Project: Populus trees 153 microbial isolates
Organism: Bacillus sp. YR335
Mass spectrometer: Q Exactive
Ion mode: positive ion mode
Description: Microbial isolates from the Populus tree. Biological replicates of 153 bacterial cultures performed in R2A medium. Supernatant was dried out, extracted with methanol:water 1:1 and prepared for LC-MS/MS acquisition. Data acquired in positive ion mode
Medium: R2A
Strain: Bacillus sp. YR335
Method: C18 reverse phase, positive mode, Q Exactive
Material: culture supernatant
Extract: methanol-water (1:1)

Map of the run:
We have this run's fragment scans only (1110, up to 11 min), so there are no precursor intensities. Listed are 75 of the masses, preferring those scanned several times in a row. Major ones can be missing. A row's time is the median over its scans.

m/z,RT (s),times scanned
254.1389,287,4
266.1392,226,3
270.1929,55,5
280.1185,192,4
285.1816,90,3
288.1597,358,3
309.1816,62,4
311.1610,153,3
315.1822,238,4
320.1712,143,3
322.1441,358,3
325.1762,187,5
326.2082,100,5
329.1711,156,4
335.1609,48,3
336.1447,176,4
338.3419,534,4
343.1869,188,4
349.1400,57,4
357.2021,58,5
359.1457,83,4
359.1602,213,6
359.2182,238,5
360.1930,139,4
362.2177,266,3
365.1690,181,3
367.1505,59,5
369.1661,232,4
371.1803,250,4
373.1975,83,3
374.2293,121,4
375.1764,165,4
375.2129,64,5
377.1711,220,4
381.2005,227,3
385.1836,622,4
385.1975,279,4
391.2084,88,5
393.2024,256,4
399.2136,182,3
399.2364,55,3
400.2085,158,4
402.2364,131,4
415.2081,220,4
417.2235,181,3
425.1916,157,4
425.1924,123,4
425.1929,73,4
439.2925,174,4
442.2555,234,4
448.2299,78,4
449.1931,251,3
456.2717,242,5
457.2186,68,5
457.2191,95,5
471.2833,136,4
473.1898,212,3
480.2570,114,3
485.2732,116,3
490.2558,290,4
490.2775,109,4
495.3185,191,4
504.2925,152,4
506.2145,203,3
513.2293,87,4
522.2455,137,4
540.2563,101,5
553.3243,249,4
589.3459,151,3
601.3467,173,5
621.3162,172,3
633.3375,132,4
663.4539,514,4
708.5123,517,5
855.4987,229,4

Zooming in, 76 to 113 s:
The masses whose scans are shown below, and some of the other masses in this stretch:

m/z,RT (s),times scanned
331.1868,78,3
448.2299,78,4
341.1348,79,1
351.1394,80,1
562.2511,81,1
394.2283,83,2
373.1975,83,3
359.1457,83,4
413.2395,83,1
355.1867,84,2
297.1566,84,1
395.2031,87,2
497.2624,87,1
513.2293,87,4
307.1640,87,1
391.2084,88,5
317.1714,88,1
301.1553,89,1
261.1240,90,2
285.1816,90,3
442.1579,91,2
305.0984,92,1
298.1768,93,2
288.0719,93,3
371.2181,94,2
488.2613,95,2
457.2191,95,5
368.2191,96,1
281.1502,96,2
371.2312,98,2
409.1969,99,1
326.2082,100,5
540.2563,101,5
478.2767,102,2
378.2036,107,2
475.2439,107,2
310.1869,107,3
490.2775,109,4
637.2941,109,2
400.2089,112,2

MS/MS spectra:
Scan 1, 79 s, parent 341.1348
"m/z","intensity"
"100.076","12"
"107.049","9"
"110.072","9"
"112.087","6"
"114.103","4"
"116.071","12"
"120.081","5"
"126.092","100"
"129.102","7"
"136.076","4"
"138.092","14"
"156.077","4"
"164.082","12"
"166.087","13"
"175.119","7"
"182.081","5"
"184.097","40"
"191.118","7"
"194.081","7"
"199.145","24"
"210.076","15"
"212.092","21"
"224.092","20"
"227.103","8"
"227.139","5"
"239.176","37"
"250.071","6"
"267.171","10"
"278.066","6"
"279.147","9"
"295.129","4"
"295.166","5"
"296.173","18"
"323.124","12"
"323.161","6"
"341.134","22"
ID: Best ion formula, uncertain: C15H21N2O7+. Estimated probability 0.87.
Possible structures for C15H20N2O7 [M+H]+ (probability): CCOC(=O)NC(=O)COC(=O)CN1C(=O)C2CCCCC2C1=O, p=0.10; CC1CC(=O)N(OC(=O)CCCCCNC(=O)C=CC(=O)O)C1=O, p=0.08; none of these, p=0.82
Fragment ions: 100.076 = C5H10NO+; 107.049 = C7H7O+; 116.071 = C5H10NO2+; 126.092 = C7H12NO+; 129.102 = C6H13N2O+; 136.076 = C8H10NO+; 138.092 = C8H12NO+; 166.087 = C9H12NO2+; 182.081 = C9H12NO3+; 184.097 = C9H14NO3+; 191.118 = C11H15N2O+; 194.081 = C10H12NO3+; 210.076 = C10H12NO4+; 212.092 = C10H14NO4+; 224.092 = C11H14NO4+; 227.103 = C10H15N2O4+; 227.139 = C11H19N2O3+; 250.071 = C12H12NO5+ loss of C3H9NO2; 278.066 = C13H12NO6+; 295.129 = C14H19N2O5+ loss of CH2O2; 323.124 = C15H19N2O6+ loss of H2O; 341.134 = C15H21N2O7+ (precursor)

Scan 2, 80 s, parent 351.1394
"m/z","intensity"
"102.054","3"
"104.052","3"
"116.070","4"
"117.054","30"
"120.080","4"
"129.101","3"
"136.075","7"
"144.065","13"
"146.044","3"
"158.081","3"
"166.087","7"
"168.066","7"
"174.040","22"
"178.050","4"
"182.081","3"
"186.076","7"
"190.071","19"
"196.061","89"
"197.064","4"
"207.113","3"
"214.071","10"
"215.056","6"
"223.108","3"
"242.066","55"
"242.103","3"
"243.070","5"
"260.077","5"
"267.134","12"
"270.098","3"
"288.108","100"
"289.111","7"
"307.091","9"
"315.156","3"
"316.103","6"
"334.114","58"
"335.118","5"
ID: Likely formula C13H19NO9 ([M+NH4]+, ion C13H23N2O9+). Estimated probability 0.91.
Fragment ions: 116.070 = C5H10NO2+; 117.054 = C5H9O3+; 136.075 = C8H10NO+; 144.065 = C6H10NO3+; 166.087 = C9H12NO2+; 168.066 = C8H10NO3+; 174.040 = C6H8NO5+; 178.050 = C9H8NO3+; 186.076 = C8H12NO4+; 190.071 = C7H12NO5+; 214.071 = C9H12NO5+; 215.056 = C9H11O6+; 242.066 = C10H12NO6+; 260.077 = C10H14NO7+ loss of C3H9NO2; 288.108 = C12H18NO7+ loss of CH5NO2; 316.103 = C13H18NO8+ loss of H2O + NH3; 334.114 = C13H20NO9+ loss of NH3

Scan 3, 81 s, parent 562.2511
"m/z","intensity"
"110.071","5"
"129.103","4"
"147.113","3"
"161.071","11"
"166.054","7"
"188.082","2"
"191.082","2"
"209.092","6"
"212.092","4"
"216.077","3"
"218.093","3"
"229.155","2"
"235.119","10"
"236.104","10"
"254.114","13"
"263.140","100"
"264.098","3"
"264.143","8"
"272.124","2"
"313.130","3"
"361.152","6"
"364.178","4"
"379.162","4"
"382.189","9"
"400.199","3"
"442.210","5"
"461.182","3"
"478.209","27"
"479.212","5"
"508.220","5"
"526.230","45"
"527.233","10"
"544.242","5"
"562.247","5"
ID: Likely formula C26H35N5O9 ([M+H]+, ion C26H36N5O9+). Estimated probability 0.97. Class: Carboxylic acids and derivatives.
Fragment ions: 110.071 = C5H8N3+; 161.071 = C9H9N2O+; 209.092 = C10H13N2O3+; 212.092 = C10H14NO4+; 235.119 = C11H15N4O2+; 236.104 = C11H14N3O3+; 254.114 = C11H16N3O4+; 263.140 = C14H19N2O3+; 361.152 = C17H21N4O5+; 382.189 = C20H24N5O3+; 442.210 = C22H28N5O5+; 508.220 = C26H30N5O6+ loss of 3 H2O; 526.230 = C26H32N5O7+ loss of 2 H2O; 544.242 = C26H34N5O8+ loss of H2O; 562.247 = C26H36N5O9+ (precursor)

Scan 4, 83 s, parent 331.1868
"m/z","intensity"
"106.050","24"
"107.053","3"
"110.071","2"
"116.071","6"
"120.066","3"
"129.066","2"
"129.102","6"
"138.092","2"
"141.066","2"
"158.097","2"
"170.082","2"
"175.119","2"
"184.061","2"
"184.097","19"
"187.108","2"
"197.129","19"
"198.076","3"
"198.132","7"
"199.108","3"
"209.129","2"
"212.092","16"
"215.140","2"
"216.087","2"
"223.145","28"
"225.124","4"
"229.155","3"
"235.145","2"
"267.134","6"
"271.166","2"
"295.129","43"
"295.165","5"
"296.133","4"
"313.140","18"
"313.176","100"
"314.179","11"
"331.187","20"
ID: Best ion formula, uncertain: C15H27N2O6+. Estimated probability 0.84.
Fragment ions: 106.050 = C3H8NO3+; 116.071 = C5H10NO2+; 129.102 = C6H13N2O+; 184.097 = C9H14NO3+; 197.129 = C10H17N2O2+; 212.092 = C10H14NO4+; 223.145 = C12H19N2O2+; 267.134 = C13H19N2O4+; 295.165 = C15H23N2O4+ loss of 2 H2O; 313.176 = C15H25N2O5+ loss of H2O; 331.187 = C15H27N2O6+ (precursor)

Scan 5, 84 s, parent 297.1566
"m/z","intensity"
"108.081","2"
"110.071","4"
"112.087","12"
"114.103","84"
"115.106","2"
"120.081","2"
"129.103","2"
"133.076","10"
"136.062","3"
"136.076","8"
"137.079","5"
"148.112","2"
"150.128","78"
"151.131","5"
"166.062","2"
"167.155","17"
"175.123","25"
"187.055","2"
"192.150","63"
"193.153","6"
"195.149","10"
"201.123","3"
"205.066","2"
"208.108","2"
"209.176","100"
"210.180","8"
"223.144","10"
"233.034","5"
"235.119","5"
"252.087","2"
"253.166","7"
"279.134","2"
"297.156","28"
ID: Small ions: 167.155 C10H19N2+, 150.128 C10H16N+, 136.076 C8H10NO+, 133.076 C8H9N2+, 114.103 C5H12N3+, 112.087 C5H10N3+.

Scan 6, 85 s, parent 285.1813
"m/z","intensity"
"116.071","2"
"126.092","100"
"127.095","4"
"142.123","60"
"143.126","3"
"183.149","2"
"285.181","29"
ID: Likely formula C14H24N2O4 ([M+H]+, ion C14H25N2O4+). Estimated probability 0.95.
Fragment ions: 126.092 = C7H12NO+; 142.123 = C8H16NO+; 285.181 = C14H25N2O4+ (precursor)

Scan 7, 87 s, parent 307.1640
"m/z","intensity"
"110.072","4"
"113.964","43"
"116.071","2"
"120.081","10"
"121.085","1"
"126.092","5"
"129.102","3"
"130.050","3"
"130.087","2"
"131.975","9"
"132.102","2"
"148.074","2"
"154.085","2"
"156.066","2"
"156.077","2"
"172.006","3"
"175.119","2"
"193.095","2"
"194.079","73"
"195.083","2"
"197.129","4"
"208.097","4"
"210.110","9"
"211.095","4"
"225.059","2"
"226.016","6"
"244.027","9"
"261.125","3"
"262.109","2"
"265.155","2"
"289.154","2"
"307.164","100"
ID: Comes out with scan 6, and together they fit one molecule, C14H24N2O4, as [M+H]+ there and [M+Na]+ here. From this scan alone: Small ions: 126.092 C7H12NO+, 110.072 C5H8N3+.

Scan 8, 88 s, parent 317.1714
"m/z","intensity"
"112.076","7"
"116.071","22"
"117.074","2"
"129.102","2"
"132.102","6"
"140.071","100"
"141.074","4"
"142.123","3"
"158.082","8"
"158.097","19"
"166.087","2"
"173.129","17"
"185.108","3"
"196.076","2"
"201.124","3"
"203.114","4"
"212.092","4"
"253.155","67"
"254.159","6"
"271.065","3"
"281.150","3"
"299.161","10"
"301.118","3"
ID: Likely formula C14H24N2O6 ([M+H]+, ion C14H25N2O6+). Estimated probability 0.86.
Fragment ions: 112.076 = C6H10NO+; 116.071 = C5H10NO2+; 132.102 = C6H14NO2+; 140.071 = C7H10NO2+; 158.082 = C7H12NO3+; 158.097 = C11H12N+; 173.129 = C8H17N2O2+; 212.092 = C10H14NO4+; 253.155 = C13H21N2O3+ loss of CH2O2 + H2O; 299.161 = C14H23N2O5+ loss of H2O

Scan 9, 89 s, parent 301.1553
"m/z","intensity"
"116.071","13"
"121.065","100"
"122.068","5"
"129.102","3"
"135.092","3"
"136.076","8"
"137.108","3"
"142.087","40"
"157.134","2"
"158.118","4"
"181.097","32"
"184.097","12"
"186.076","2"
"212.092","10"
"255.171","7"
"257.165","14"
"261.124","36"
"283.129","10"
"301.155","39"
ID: Likely formula C17H20N2O3 ([M+H]+, ion C17H21N2O3+). Estimated probability 0.78.
Fragment ions: 116.071 = C5H10NO2+; 121.065 = C8H9O+; 136.076 = C8H10NO+; 142.087 = C7H12NO2+; 181.097 = C9H13N2O2+; 184.097 = C9H14NO3+; 257.165 = C16H21N2O+ loss of CO2; 261.124 = C14H17N2O3+ loss of C3H4; 301.155 = C17H21N2O3+ (precursor)

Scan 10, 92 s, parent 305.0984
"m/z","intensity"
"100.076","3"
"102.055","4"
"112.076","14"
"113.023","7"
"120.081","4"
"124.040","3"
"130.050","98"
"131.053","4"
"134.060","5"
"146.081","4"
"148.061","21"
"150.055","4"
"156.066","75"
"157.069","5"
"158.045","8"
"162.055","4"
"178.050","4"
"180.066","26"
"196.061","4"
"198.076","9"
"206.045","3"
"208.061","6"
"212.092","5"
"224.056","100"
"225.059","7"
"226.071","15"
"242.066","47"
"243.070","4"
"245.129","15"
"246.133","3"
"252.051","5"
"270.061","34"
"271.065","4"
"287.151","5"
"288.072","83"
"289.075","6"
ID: Likely formula C11H13NO8 ([M+NH4]+, ion C11H17N2O8+). Estimated probability 0.94.
Fragment ions: 112.076 = C6H10NO+; 113.023 = C5H5O3+; 130.050 = C5H8NO3+; 134.060 = C8H8NO+; 146.081 = C6H12NO3+; 148.061 = C5H10NO4+; 156.066 = C7H10NO3+; 158.045 = C6H8NO4+; 162.055 = C9H8NO2+; 180.066 = C9H10NO3+; 196.061 = C9H10NO4+; 198.076 = C9H12NO4+; 208.061 = C10H10NO4+; 212.092 = C10H14NO4+ loss of CH3NO4; 224.056 = C10H10NO5+; 226.071 = C10H12NO5+ loss of CH5NO3; 242.066 = C10H12NO6+ loss of CH5NO2; 252.051 = C11H10NO6+ loss of 2 H2O + NH3; 270.061 = C11H12NO7+ loss of H2O + NH3; 288.072 = C11H14NO8+ loss of NH3

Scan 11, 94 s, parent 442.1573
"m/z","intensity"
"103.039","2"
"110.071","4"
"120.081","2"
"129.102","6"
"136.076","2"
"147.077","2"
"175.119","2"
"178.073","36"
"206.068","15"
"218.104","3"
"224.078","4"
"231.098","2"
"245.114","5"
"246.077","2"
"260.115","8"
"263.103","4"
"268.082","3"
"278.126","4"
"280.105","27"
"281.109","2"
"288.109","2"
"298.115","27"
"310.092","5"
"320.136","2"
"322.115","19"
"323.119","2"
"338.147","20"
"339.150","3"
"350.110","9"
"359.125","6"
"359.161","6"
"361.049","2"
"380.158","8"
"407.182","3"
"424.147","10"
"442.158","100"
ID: Best ion formula, uncertain: C17H24N5O9+. Estimated probability 0.56.
Fragment ions: 103.039 = C4H7O3+; 110.071 = C5H8N3+; 129.102 = C6H13N2O+; 136.076 = C8H10NO+; 147.077 = C5H11N2O3+; 175.119 = C6H15N4O2+; 178.073 = C7H8N5O+; 206.068 = C8H8N5O2+; 218.104 = C10H12N5O+; 224.078 = C8H10N5O3+; 231.098 = C9H15N2O5+; 245.114 = C10H17N2O5+; 260.115 = C12H14N5O2+; 263.103 = C13H15N2O4+; 268.082 = C12H14NO6+; 278.126 = C12H16N5O3+; 280.105 = C11H14N5O4+; 288.109 = C13H14N5O3+; 298.115 = C11H16N5O5+; 310.092 = C14H16NO7+; 320.136 = C14H18N5O4+; 322.115 = C13H16N5O5+; 338.147 = C14H20N5O5+; 350.110 = C14H16N5O6+ loss of C3H8O3; 380.158 = C16H22N5O6+ loss of CH2O3; 424.147 = C17H22N5O8+ loss of H2O; 442.158 = C17H24N5O9+ (precursor)

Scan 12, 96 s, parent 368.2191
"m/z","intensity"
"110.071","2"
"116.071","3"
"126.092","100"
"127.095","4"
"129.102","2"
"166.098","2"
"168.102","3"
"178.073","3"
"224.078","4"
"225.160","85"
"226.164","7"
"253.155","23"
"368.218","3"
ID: Likely formula C18H29N3O5 ([M+H]+, ion C18H30N3O5+). Estimated probability 0.97.
Fragment ions: 126.092 = C7H12NO+; 225.160 = C12H21N2O2+; 253.155 = C13H21N2O3+; 368.218 = C18H30N3O5+ (precursor)

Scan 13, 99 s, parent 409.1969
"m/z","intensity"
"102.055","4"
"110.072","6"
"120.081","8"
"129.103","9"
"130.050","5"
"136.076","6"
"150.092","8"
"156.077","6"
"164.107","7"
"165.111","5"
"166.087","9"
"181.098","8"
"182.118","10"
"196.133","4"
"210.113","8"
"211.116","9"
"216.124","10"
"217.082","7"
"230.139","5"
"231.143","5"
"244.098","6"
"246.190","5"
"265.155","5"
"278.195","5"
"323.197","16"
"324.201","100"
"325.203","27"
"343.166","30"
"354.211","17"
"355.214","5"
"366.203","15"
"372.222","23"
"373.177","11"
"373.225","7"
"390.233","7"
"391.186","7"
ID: Best ion formula, uncertain: C20H29N2O7+. Much of the strong signal is not assigned to this ion.

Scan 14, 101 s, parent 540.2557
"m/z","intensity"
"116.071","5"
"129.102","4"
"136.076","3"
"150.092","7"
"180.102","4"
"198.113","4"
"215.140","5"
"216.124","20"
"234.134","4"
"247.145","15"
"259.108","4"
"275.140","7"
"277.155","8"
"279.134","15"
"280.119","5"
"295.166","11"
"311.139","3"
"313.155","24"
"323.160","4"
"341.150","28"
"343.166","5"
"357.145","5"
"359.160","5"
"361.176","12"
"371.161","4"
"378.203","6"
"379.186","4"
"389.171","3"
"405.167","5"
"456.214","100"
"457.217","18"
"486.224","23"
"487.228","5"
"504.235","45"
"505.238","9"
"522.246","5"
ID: Likely formula C25H37N3O10 ([M+H]+, ion C25H38N3O10+). Estimated probability 0.91. Class: Carboxylic acids and derivatives.
Fragment ions: 116.071 = C5H10NO2+; 129.102 = C6H13N2O+; 150.092 = C9H12NO+; 180.102 = C10H14NO2+; 198.113 = C10H16NO3+; 215.140 = C10H19N2O3+; 216.124 = C10H18NO4+; 247.145 = C14H19N2O2+; 259.108 = C14H15N2O3+; 275.140 = C15H19N2O3+; 277.155 = C15H21N2O3+; 279.134 = C14H19N2O4+; 280.119 = C14H18NO5+; 295.166 = C15H23N2O4+; 313.155 = C18H21N2O3+; 343.166 = C19H23N2O4+; 359.160 = C19H23N2O5+; 361.176 = C19H25N2O5+; 378.203 = C19H28N3O5+; 405.167 = C20H25N2O7+; 456.214 = C24H30N3O6+; 486.224 = C25H32N3O7+ loss of 3 H2O; 504.235 = C25H34N3O8+ loss of 2 H2O; 522.246 = C25H36N3O9+ loss of H2O

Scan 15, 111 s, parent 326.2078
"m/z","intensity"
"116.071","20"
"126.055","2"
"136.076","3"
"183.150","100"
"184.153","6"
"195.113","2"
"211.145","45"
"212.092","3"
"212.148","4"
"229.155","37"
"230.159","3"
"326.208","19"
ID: Likely formula C16H27N3O4 ([M+H]+, ion C16H28N3O4+). Estimated probability 0.98.
Possible structures for C16H27N3O4 [M+H]+ (probability): Pro-Ile-Pro, CCC(C)C(NC(=O)C1CCCN1)C(=O)N1CCCC1C(=O)O, p=0.47; Pro-Leu-Pro, CC(C)CC(NC(=O)C1CCCN1)C(=O)N1CCCC1C(=O)O, p=0.14; none of these, p=0.39
Fragment ions: 116.071 = C5H10NO2+; 183.150 = C10H19N2O+; 211.145 = C11H19N2O2+; 229.155 = C11H21N2O3+ loss of C5H7NO; 326.208 = C16H28N3O4+ (precursor)

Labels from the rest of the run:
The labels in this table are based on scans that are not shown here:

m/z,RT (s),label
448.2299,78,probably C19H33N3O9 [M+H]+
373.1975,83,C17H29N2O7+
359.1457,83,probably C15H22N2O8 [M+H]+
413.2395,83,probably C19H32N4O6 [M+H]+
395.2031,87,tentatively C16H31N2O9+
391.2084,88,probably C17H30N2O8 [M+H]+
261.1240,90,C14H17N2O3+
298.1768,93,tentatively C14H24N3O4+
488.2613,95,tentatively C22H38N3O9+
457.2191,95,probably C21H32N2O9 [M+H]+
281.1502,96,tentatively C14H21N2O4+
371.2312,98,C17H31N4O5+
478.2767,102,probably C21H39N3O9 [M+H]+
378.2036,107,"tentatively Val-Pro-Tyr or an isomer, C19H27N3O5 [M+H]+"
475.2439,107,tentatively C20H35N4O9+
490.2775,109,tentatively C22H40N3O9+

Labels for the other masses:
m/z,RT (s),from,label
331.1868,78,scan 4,tentatively C15H27N2O6+
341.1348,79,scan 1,tentatively C15H21N2O7+
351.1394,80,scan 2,probably C13H19NO9 [M+NH4]+
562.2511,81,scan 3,probably C26H35N5O9 [M+H]+
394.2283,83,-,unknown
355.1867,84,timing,probably [M+H-2H2O]+ of the molecule that gives 391.2084 (C17H30N2O8)
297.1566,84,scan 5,unknown
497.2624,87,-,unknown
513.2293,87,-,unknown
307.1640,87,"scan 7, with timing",probably [M+Na]+ of the molecule that gives 285.1816 (C14H24N2O4)
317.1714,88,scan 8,probably C14H24N2O6 [M+H]+
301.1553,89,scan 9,probably C17H20N2O3 [M+H]+
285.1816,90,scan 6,probably C14H24N2O4 [M+H]+
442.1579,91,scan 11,tentatively C17H24N5O9+
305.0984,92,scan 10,probably C11H13NO8 [M+NH4]+
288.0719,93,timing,probably [M+H]+ of the molecule that gives 305.0984 (C11H13NO8)
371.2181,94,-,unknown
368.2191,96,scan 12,probably C18H29N3O5 [M+H]+
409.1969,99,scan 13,tentatively C20H29N2O7+ (the spectrum may be mixed)
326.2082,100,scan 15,probably C16H27N3O4 [M+H]+
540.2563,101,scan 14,probably C25H37N3O10 [M+H]+
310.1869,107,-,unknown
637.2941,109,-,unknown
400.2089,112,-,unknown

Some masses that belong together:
- At 88 s, 2 masses probably come from one molecule, C17H30N2O8: 391.2084 [M+H]+ and 355.1867 [M+H-2H2O]+.
- At 90 s, 2 masses probably come from one molecule, C14H24N2O4: 285.1816 [M+H]+ and 307.1640 [M+Na]+.
- At 92 s, 2 masses probably come from one molecule, C11H13NO8: 305.0984 [M+NH4]+ and 288.0719 [M+H]+.